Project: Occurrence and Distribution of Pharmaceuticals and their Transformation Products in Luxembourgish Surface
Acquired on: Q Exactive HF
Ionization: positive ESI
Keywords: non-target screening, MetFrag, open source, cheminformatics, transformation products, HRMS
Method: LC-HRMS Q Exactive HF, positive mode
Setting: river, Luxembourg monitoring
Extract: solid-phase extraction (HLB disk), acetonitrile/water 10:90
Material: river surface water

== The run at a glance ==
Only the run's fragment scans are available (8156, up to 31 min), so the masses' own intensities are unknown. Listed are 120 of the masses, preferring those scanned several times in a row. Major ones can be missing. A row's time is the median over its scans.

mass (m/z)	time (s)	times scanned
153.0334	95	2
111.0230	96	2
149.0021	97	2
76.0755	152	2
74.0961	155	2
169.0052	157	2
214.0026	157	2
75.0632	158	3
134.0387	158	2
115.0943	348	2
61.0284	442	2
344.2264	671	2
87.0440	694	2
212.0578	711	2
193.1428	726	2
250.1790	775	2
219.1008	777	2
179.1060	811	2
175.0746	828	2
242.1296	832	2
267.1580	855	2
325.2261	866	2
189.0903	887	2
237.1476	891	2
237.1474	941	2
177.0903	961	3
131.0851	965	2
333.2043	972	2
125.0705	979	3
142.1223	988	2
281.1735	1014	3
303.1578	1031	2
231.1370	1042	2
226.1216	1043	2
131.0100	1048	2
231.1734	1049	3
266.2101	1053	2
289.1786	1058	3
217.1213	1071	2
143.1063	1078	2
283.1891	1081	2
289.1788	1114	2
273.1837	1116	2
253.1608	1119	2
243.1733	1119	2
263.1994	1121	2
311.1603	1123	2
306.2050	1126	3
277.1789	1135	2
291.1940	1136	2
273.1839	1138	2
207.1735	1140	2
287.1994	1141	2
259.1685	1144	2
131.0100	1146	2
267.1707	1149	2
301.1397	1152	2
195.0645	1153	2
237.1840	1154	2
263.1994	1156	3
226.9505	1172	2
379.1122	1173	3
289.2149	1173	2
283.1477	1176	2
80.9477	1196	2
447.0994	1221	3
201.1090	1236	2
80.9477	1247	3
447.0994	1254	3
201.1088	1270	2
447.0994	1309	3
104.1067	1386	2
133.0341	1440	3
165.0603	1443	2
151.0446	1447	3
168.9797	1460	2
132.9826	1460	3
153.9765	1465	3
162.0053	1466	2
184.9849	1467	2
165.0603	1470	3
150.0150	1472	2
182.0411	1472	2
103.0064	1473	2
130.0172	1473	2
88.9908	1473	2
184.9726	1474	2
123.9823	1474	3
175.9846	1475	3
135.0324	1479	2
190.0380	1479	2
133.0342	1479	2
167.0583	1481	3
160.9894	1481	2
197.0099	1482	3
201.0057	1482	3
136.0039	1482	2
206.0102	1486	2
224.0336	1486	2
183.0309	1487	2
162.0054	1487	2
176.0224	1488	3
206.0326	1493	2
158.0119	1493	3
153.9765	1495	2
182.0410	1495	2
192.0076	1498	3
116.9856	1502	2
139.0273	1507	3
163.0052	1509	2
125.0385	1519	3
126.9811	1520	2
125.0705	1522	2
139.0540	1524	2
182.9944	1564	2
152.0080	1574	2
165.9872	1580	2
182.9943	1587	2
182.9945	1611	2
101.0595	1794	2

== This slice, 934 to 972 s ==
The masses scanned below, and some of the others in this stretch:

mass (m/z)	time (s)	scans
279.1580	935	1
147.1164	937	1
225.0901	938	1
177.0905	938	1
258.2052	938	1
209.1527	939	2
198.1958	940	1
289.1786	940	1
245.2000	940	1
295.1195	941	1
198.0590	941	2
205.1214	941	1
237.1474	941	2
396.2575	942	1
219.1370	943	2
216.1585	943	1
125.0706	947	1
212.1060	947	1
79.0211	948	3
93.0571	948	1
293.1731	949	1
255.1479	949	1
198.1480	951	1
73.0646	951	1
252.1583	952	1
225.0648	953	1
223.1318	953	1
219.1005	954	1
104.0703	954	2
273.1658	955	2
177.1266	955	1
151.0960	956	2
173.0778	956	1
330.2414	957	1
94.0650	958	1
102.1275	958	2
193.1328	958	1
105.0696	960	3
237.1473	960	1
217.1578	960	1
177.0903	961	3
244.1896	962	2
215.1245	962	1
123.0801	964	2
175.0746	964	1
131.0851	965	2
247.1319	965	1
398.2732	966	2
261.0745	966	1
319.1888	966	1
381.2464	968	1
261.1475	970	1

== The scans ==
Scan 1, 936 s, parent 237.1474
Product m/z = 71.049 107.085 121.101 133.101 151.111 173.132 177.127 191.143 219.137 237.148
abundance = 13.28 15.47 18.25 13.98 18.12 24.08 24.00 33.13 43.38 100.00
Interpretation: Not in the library, but it fragments like Terrecyclic Acid (C=C1C(=O)CC2C3CCC(C(=O)O)C12CC3(C)C) offset by -12.0000 = -C. (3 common, 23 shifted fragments) So [M+H]+ of C14H20O3. Treat the relationship as a lead only.
Peak assignments: 107.085 C8H11+; 121.101 C9H13+; 133.101 C10H13+; 173.132 C13H17+ loss of CH2O2 + H2O; 177.127 C12H17O+ loss of C2H4O2; 191.143 C13H19O+ loss of CH2O2; 219.137 C14H19O2+ loss of H2O; 237.148 C14H21O3+ (precursor)

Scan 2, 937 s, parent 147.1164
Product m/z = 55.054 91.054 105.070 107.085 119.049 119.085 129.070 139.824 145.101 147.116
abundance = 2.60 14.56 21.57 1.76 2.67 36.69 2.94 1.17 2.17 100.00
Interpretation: Ion formula C11H15+; adduct and structure open. Confidence 1.00.
Peak assignments: 55.054 C4H7+ loss of C7H8; 91.054 C7H7+ loss of C4H8; 105.070 C8H9+ loss of C3H6; 107.085 C8H11+ loss of C3H4; 119.085 C9H11+ loss of C2H4; 147.116 C11H15+ (precursor)

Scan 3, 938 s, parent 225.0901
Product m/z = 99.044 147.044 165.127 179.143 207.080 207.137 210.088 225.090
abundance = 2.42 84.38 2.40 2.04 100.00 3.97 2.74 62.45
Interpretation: Likely formula C15H12O2 ([M+H]+, ion C15H13O2+). Confidence 0.97.
Peak assignments: 147.044 C9H7O2+ loss of C6H6; 207.080 C15H11O+ loss of H2O; 225.090 C15H13O2+ (precursor)

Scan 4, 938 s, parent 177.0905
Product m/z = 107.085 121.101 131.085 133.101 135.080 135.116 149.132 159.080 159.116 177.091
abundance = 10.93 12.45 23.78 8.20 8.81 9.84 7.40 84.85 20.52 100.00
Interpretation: Ion formula C11H13O2+; adduct and structure open. Confidence 1.00.
Peak assignments: 107.085 C8H11+ loss of C3H2O2; 121.101 C9H13+ loss of C2O2; 131.085 C10H11+ loss of CH2O2; 133.101 C10H13+ loss of CO2; 135.080 C9H11O+ loss of C2H2O; 159.080 C11H11O+ loss of H2O; 177.091 C11H13O2+ (precursor)

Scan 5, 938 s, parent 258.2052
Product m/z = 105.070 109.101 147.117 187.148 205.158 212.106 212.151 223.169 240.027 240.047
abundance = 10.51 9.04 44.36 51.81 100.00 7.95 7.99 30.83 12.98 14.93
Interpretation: Ion formula C14H28NO3+; adduct and structure open. Confidence 0.93.
Peak assignments: 105.070 C8H9+; 109.101 C8H13+; 147.117 C11H15+; 187.148 C14H19+; 205.158 C14H21O+ loss of 2 H2O + NH3; 223.169 C14H23O2+ loss of H2O + NH3

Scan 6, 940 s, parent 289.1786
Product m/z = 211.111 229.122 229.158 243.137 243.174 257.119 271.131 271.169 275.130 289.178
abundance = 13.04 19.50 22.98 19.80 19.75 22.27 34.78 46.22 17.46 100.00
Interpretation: Ion formula C18H25O3+; adduct and structure open. Confidence 1.00.
Peak assignments: 211.111 C15H15O+; 229.122 C15H17O2+ loss of C3H8O; 229.158 C16H21O+ loss of C2H4O2; 243.137 C16H19O2+ loss of C2H6O; 243.174 C17H23O+ loss of CH2O2; 271.169 C18H23O2+ loss of H2O; 289.178 C18H25O3+ (precursor)

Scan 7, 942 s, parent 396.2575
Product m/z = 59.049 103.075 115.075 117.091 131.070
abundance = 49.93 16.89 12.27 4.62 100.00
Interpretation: Likely formula C18H34O8 ([M+NH4]+, ion C18H38NO8+). Confidence 0.93.
Peak assignments: 59.049 C3H7O+; 103.075 C5H11O2+; 115.075 C6H11O2+; 117.091 C6H13O2+; 131.070 C6H11O3+

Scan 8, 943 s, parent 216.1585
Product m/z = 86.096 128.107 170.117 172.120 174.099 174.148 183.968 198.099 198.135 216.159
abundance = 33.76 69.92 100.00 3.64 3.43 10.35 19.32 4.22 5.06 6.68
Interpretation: Best structure, with high confidence: Ethyl 3-(N-butylacetamido)propionate, CCCCN(CCC(=O)OCC)C(C)=O (C11H21NO3, [M+H]+). Confidence 0.94. Likely class: Carboxylic acids and derivatives.
Peak assignments: 86.096 C5H12N+; 128.107 C7H14NO+ from *CN(CCCC)C(C)=O; 170.117 C9H16NO2+ loss of C2H6O; 174.148 C9H20NO2+ loss of C2H2O; 216.159 C11H22NO3+ (precursor)
Possible structures for C11H21NO3 [M+H]+ (probability): Ethyl 3-(N-butylacetamido)propionate, CCCCN(CCC(=O)OCC)C(C)=O: 0.94; something else: 0.06

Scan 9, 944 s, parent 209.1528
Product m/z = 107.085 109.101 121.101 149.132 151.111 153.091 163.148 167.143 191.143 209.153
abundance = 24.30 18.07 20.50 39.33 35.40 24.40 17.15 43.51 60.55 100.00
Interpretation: Ion formula C13H21O2+; adduct and structure open. Confidence 1.00.
Peak assignments: 107.085 C8H11+; 109.101 C8H13+; 121.101 C9H13+ loss of C4H8O2; 149.132 C11H17+ loss of C2H4O2; 151.111 C10H15O+ loss of C3H6O; 153.091 C9H13O2+ loss of C4H8; 163.148 C12H19+ loss of CH2O2; 167.143 C11H19O+ loss of C2H2O; 191.143 C13H19O+ loss of H2O; 209.153 C13H21O2+ (precursor)

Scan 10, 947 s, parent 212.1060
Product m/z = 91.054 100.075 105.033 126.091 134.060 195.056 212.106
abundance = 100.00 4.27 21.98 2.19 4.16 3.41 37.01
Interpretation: Ion formula C14H14NO+; adduct and structure open. Confidence 1.00.
Peak assignments: 91.054 C7H7+; 105.033 C7H5O+; 134.060 C8H8NO+ loss of C6H6; 212.106 C14H14NO+ (precursor)

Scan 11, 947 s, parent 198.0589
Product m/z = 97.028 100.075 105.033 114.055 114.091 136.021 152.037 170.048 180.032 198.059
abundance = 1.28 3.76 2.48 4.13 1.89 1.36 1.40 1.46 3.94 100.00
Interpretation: [M+H]+ of C6H12FNO3S; a weak lead is 2-morpholin-4-ylethanesulfonyl fluoride, O=S(=O)(F)CCN1CCOCC1 or something close to it. Confidence 0.51.
Peak assignments: 97.028 C5H5O2+; 100.075 C5H10NO+ loss of CH3FO2S; 114.055 C5H8NO2+; 114.091 C6H12NO+ loss of HFO2S; 136.021 C4H7FNOS+ loss of C2H6O2; 152.037 C4H10NO3S+ loss of C2H3F; 198.059 C6H13FNO3S+ (precursor)
Possible structures for C6H12FNO3S [M+H]+ (probability): 2-morpholin-4-ylethanesulfonyl fluoride, O=S(=O)(F)CCN1CCOCC1: 0.40; something else: 0.60

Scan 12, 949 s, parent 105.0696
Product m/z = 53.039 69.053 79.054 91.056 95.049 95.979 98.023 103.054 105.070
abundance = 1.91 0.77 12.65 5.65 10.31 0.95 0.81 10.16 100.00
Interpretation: Ion formula C8H9+; adduct and structure open. A better scan would help confirm this.

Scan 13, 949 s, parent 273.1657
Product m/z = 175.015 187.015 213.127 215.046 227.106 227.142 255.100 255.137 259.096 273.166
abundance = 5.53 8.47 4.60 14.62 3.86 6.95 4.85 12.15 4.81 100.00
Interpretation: No annotation.

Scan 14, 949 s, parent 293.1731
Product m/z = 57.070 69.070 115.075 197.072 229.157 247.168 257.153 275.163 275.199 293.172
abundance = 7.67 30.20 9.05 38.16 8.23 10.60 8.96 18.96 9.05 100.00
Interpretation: Mass differences fit H2O to 275.163, 2 H2O to 257.153, CH2O2 to 247.168, CH2O2 + H2O to 229.157. Small ions: 69.070 C5H9+, 57.070 C4H9+.

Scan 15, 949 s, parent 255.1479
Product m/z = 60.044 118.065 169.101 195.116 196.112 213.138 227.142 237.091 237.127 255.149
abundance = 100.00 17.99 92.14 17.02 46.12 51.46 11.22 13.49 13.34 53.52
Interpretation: Mass differences fit C2H2O to 213.138. Small ions: 169.101 C13H13+, 118.065 C8H8N+, 60.044 C2H6NO+. Formula candidates: C16H19N2O+, score 0.35.

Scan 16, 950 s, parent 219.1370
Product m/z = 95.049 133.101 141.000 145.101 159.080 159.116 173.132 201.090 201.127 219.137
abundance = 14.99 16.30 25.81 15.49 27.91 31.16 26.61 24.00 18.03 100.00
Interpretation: Ion formula C14H19O2+; adduct and structure open. Confidence 1.00.
Peak assignments: 95.049 C6H7O+; 133.101 C10H13+ loss of C4H6O2; 145.101 C11H13+ loss of C3H6O2; 159.080 C11H11O+ loss of C3H8O; 159.116 C12H15+ loss of C2H4O2; 173.132 C13H17+ loss of CH2O2; 201.127 C14H17O+ loss of H2O; 219.137 C14H19O2+ (precursor)

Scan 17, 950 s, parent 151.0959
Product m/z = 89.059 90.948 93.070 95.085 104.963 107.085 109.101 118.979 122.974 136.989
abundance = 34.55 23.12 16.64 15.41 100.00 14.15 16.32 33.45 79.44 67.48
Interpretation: Likely formula C6H14O4 ([M+H]+, ion C6H15O4+). Much of the strong signal is not assigned to this ion.

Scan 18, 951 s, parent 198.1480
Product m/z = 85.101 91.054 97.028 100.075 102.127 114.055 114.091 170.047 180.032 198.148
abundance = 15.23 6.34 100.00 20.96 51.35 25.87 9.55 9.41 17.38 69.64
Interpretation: Likely formula C11H19NO2 ([M+H]+, ion C11H20NO2+). Confidence 0.86.
Peak assignments: 85.101 C6H13+; 91.054 C7H7+; 97.028 C5H5O2+; 100.075 C5H10NO+ loss of C6H10O; 102.127 C6H16N+ loss of C5H4O2; 114.055 C5H8NO2+ loss of C6H12; 114.091 C6H12NO+ loss of C5H8O; 198.148 C11H20NO2+ (precursor)
Possible structures for C11H19NO2 [M+H]+ (probability): N-hexyl-4-oxopent-2-enamide, CCCCCCNC(=O)C=CC(C)=O: 0.24; something else: 0.76

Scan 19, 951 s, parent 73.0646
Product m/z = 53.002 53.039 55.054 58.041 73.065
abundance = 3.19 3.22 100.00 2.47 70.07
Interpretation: Likely formula C4H8O ([M+H]+, ion C4H9O+). Confidence 0.95.
Peak assignments: 55.054 C4H7+ loss of H2O; 73.065 C4H9O+ (precursor)
Possible structures for C4H8O [M+H]+ (probability): Butanone, CCC(C)=O: 0.47; 2-methylpropanal, CC(C)C=O: 0.11; something else: 0.42

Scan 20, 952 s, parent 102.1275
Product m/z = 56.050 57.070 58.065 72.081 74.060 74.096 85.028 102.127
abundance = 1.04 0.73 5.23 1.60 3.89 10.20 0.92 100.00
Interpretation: Likely formula C6H15N ([M+H]+, ion C6H16N+). Confidence 0.90.
Peak assignments: 57.070 C4H9+ loss of C2H7N; 58.065 C3H8N+ loss of C3H8; 72.081 C4H10N+ loss of C2H6; 74.096 C4H12N+ loss of C2H4; 102.127 C6H16N+ (precursor)
Possible structures for C6H15N [M+H]+ (probability): Triethylamine, CCN(CC)CC: 0.44; something else: 0.56

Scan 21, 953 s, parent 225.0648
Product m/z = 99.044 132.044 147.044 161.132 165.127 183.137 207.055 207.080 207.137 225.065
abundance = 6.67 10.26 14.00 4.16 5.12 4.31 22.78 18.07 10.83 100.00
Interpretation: Mass differences fit H2O to 207.055.

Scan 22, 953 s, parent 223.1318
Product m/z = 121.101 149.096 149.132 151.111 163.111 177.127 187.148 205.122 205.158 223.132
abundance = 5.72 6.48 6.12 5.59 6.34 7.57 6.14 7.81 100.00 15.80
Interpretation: Ion formula C13H19O3+; adduct and structure open. Much of the strong signal is not assigned to this ion.

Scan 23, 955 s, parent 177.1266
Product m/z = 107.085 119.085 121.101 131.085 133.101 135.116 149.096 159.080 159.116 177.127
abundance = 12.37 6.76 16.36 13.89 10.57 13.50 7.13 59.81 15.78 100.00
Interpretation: Ion formula C12H17O+; adduct and structure open. Confidence 1.00.
Peak assignments: 107.085 C8H11+ loss of C4H6O; 119.085 C9H11+ loss of C3H6O; 121.101 C9H13+ loss of C3H4O; 131.085 C10H11+ loss of C2H6O; 133.101 C10H13+ loss of C2H4O; 135.116 C10H15+ loss of C2H2O; 149.096 C10H13O+ loss of C2H4; 159.116 C12H15+ loss of H2O; 177.127 C12H17O+ (precursor)

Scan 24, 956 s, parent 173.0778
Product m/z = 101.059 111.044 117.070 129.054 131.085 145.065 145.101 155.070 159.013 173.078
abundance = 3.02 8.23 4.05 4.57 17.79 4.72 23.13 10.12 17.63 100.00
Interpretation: Tentative composition C6H14NaO4+. Another ion of the same compound would help confirm this.

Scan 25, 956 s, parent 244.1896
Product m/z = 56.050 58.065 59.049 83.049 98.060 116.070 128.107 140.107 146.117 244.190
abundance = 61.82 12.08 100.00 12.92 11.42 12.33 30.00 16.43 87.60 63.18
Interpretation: Tentatively CC(C)(O)CON1C(C)(C)CC(=O)CC1(C)C (C13H25NO3, [M+H]+). Confidence 0.63.
Peak assignments: 56.050 C3H6N+; 58.065 C3H8N+; 59.049 C3H7O+; 83.049 C5H7O+; 98.060 C5H8NO+; 116.070 C5H10NO2+; 128.107 C7H14NO+; 140.107 C8H14NO+; 146.117 C7H16NO2+ loss of C6H10O; 244.190 C13H26NO3+ (precursor)
Possible structures for C13H25NO3 [M+H]+ (probability): CC(C)(O)CON1C(C)(C)CC(=O)CC1(C)C: 0.63; CC(C)(O)CON1CCC(=O)C(C)(C)C1(C)C: 0.07; something else: 0.30

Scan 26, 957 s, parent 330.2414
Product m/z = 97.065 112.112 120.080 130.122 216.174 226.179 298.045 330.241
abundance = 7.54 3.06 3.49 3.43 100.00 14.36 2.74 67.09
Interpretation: Tentative composition C21H32NO2+. Confidence 0.71.
Peak assignments: 97.065 C6H9O+; 216.174 C15H22N+; 226.179 C13H24NO2+; 330.241 C21H32NO2+ (precursor)

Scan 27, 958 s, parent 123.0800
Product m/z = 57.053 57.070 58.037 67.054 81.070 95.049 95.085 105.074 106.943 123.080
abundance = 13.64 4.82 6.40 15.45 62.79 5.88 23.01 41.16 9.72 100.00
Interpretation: Likely formula C8H10O ([M+H]+, ion C8H11O+). Confidence 0.94.
Peak assignments: 57.070 C4H9+ loss of C4H2O; 67.054 C5H7+ loss of C3H4O; 81.070 C6H9+ loss of C2H2O; 95.049 C6H7O+ loss of C2H4; 95.085 C7H11+ loss of CO; 123.080 C8H11O+ (precursor)
Possible structures for C8H10O [M+H]+ (probability): 3,4-Xylenol, Cc1ccc(O)cc1C: 0.06; 2-Methylbenzyl alcohol, Cc1ccccc1CO: 0.04; 2,4-dimethylphenol, Cc1ccc(O)c(C)c1: 0.04; 4-Ethylphenol, CCc1ccc(O)cc1: 0.04; 2,6-Xylenol, Cc1cccc(C)c1O: 0.04; something else: 0.78

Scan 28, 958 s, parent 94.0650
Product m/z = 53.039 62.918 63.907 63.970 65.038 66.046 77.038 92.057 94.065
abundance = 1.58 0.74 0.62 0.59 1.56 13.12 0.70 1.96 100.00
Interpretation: Ion formula C6H8N+; adduct and structure open. Confidence 1.00.
Peak assignments: 53.039 C4H5+ loss of C2H3N; 65.038 C5H5+ loss of CH3N; 77.038 C6H5+ loss of NH3; 94.065 C6H8N+ (precursor)

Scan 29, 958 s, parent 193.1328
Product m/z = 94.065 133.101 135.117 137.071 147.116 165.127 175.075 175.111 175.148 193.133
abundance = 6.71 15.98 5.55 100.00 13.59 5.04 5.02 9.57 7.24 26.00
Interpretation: Likely formula C11H16N2O ([M+H]+, ion C11H17N2O+). Confidence 0.96. Likely class: Benzene and substituted derivatives.
Peak assignments: 94.065 C6H8N+ loss of C5H9NO; 133.101 C10H13+ loss of CH4N2O; 135.117 C10H15+ loss of CH2N2O; 137.071 C7H9N2O+ loss of C4H8; 193.133 C11H17N2O+ (precursor)

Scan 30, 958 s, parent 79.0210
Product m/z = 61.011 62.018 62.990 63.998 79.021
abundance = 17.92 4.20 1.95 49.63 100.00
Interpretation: Best structure, with high confidence: Dimethyl sulfoxide, C[S+](C)[O-] (C2H6OS, [M+H]+). Confidence 0.90.
Peak assignments: 61.011 C2H5S+ loss of H2O; 79.021 C2H7OS+ (precursor)
Possible structures for C2H6OS [M+H]+ (probability): Dimethyl sulfoxide, C[S+](C)[O-]: 0.90; something else: 0.10

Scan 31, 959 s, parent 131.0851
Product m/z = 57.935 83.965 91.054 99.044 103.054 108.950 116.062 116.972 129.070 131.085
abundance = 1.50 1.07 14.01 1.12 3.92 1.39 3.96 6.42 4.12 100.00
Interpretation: Ion formula C10H11+; adduct and structure open. Confidence 0.99.
Peak assignments: 91.054 C7H7+ loss of C3H4; 103.054 C8H7+ loss of C2H4; 116.062 C9H8+•; 131.085 C10H11+ (precursor)

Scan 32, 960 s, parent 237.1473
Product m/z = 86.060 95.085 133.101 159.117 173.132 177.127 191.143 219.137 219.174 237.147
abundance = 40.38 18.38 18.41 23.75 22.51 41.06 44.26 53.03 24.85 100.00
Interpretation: Likely formula C14H20O3 ([M+H]+, ion C14H21O3+). Confidence 0.76.
Peak assignments: 95.085 C7H11+; 133.101 C10H13+; 159.117 C12H15+ loss of C2H6O3; 173.132 C13H17+ loss of CH2O2 + H2O; 177.127 C12H17O+ loss of C2H4O2; 191.143 C13H19O+ loss of CH2O2; 219.137 C14H19O2+ loss of H2O; 237.147 C14H21O3+ (precursor)

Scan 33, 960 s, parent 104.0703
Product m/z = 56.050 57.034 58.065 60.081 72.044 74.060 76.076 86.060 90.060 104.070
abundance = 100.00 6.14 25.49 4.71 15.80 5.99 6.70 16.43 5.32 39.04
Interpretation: Likely formula C4H9NO2 ([M+H]+, ion C4H10NO2+). Confidence 0.88.
Peak assignments: 56.050 C3H6N+ loss of CH4O2; 57.034 C3H5O+ loss of CH5NO; 58.065 C3H8N+ loss of CH2O2; 60.081 C3H10N+ loss of CO2; 72.044 C3H6NO+ loss of CH4O; 74.060 C3H8NO+ loss of CH2O; 76.076 C3H10NO+ loss of CO; 86.060 C4H8NO+ loss of H2O; 104.070 C4H10NO2+ (precursor)

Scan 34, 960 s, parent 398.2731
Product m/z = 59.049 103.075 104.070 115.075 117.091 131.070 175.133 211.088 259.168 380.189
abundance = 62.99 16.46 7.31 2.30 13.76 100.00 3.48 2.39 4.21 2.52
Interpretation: Likely formula C18H36O8 ([M+NH4]+, ion C18H40NO8+). Confidence 0.97.
Peak assignments: 59.049 C3H7O+; 103.075 C5H11O2+; 117.091 C6H13O2+; 131.070 C6H11O3+
Possible structures for C18H36O8 [M+NH4]+ (probability): CC(O)COC(C)COC(C)COC(C)COC(C)COC(C)C(=O)O (in silico): 0.20; CC(O)COC(C)COC(C)COC(C)C(=O)OC(C)COC(C)CO: 0.03; something else: 0.77

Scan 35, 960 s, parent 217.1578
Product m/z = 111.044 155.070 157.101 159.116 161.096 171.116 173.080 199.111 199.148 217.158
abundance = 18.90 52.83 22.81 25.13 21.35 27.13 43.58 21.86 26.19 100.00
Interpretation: Ion formula C15H21O+; adduct and structure open. Confidence 0.99.
Peak assignments: 157.101 C12H13+ loss of C3H8O; 159.116 C12H15+ loss of C3H6O; 161.096 C11H13O+ loss of C4H8; 171.116 C13H15+ loss of C2H6O; 199.148 C15H19+ loss of H2O; 217.158 C15H21O+ (precursor)

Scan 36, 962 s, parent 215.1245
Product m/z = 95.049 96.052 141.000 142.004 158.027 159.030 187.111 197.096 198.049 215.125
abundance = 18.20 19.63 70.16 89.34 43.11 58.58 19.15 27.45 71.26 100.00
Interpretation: Not annotated.

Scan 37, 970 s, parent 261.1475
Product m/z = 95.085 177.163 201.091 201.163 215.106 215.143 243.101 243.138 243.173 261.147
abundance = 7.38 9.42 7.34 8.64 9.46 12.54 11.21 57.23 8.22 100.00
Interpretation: Ion formula C16H21O3+; adduct and structure open. Confidence 0.99.
Peak assignments: 95.085 C7H11+; 177.163 C13H21+ loss of C3O3; 201.091 C13H13O2+ loss of C3H8O; 215.106 C14H15O2+ loss of C2H6O; 215.143 C15H19O+ loss of CH2O2; 243.138 C16H19O2+ loss of H2O; 261.147 C16H21O3+ (precursor)

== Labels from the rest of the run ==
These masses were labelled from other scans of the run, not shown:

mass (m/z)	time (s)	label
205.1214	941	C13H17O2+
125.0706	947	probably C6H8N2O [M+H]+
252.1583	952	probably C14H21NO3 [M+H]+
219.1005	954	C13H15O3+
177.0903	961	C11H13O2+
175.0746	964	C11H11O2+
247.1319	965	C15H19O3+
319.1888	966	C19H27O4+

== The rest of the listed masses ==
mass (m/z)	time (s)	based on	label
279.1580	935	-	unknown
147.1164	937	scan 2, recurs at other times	C11H15+ (perhaps background, or a peak's tail)
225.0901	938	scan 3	probably C15H12O2 [M+H]+
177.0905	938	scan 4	C11H13O2+
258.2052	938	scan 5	C14H28NO3+
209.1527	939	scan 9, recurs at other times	C13H21O2+ (perhaps background, or a peak's tail)
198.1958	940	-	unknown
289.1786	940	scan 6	C18H25O3+
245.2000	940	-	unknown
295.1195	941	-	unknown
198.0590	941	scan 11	tentatively 2-morpholin-4-ylethanesulfonyl fluoride or an isomer, C6H12FNO3S [M+H]+
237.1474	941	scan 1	probably C14H20O3 [M+H]+
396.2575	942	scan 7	probably C18H34O8 [M+NH4]+
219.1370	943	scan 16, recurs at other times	C14H19O2+ (perhaps background, or a peak's tail)
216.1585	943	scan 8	Ethyl 3-(N-butylacetamido)propionate, C11H21NO3 [M+H]+
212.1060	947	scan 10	C14H14NO+
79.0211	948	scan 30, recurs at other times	Dimethyl sulfoxide, C2H6OS [M+H]+, usually a lab contaminant (perhaps background, or a peak's tail)
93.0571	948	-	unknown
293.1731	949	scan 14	unknown
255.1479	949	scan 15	unknown
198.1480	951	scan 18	probably C11H19NO2 [M+H]+
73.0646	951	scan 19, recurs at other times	probably C4H8O [M+H]+ (perhaps background, or a peak's tail)
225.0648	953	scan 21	unknown
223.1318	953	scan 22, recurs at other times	probably C13H19O3+ (the spectrum may be mixed) (perhaps background, or a peak's tail)
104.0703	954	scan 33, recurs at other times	probably C4H9NO2 [M+H]+ (perhaps background, or a peak's tail)
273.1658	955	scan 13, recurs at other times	unknown (perhaps background, or a peak's tail)
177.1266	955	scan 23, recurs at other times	C12H17O+ (perhaps background, or a peak's tail)
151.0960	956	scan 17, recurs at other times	probably C6H14O4 [M+H]+ (the spectrum may be mixed) (perhaps background, or a peak's tail)
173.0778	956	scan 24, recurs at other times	tentatively C6H14NaO4+ (perhaps background, or a peak's tail)
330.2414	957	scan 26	tentatively C21H32NO2+
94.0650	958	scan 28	C6H8N+
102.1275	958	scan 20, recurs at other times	probably C6H15N [M+H]+ (perhaps background, or a peak's tail)
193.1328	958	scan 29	probably C11H16N2O [M+H]+
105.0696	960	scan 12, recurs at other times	probably C8H9+ (perhaps background, or a peak's tail)
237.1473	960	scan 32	probably C14H20O3 [M+H]+
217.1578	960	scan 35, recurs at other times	C15H21O+ (perhaps background, or a peak's tail)
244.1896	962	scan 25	tentatively CC(C)(O)CON1C(C)(C)CC(=O)CC1(C)C, C13H25NO3 [M+H]+, usually a lab contaminant
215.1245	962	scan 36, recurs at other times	unknown (perhaps background, or a peak's tail)
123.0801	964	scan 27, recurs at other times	probably C8H10O [M+H]+ (perhaps background, or a peak's tail)
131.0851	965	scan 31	C10H11+
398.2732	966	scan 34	probably C18H36O8 [M+NH4]+
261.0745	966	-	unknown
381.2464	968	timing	probably [M+H]+ of the molecule that gives 398.2732 (C18H36O8)
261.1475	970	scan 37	C16H21O3+

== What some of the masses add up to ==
- At 966 s, 2 masses probably come from one molecule, C18H36O8: 398.2732 [M+NH4]+ and 381.2464 [M+H]+.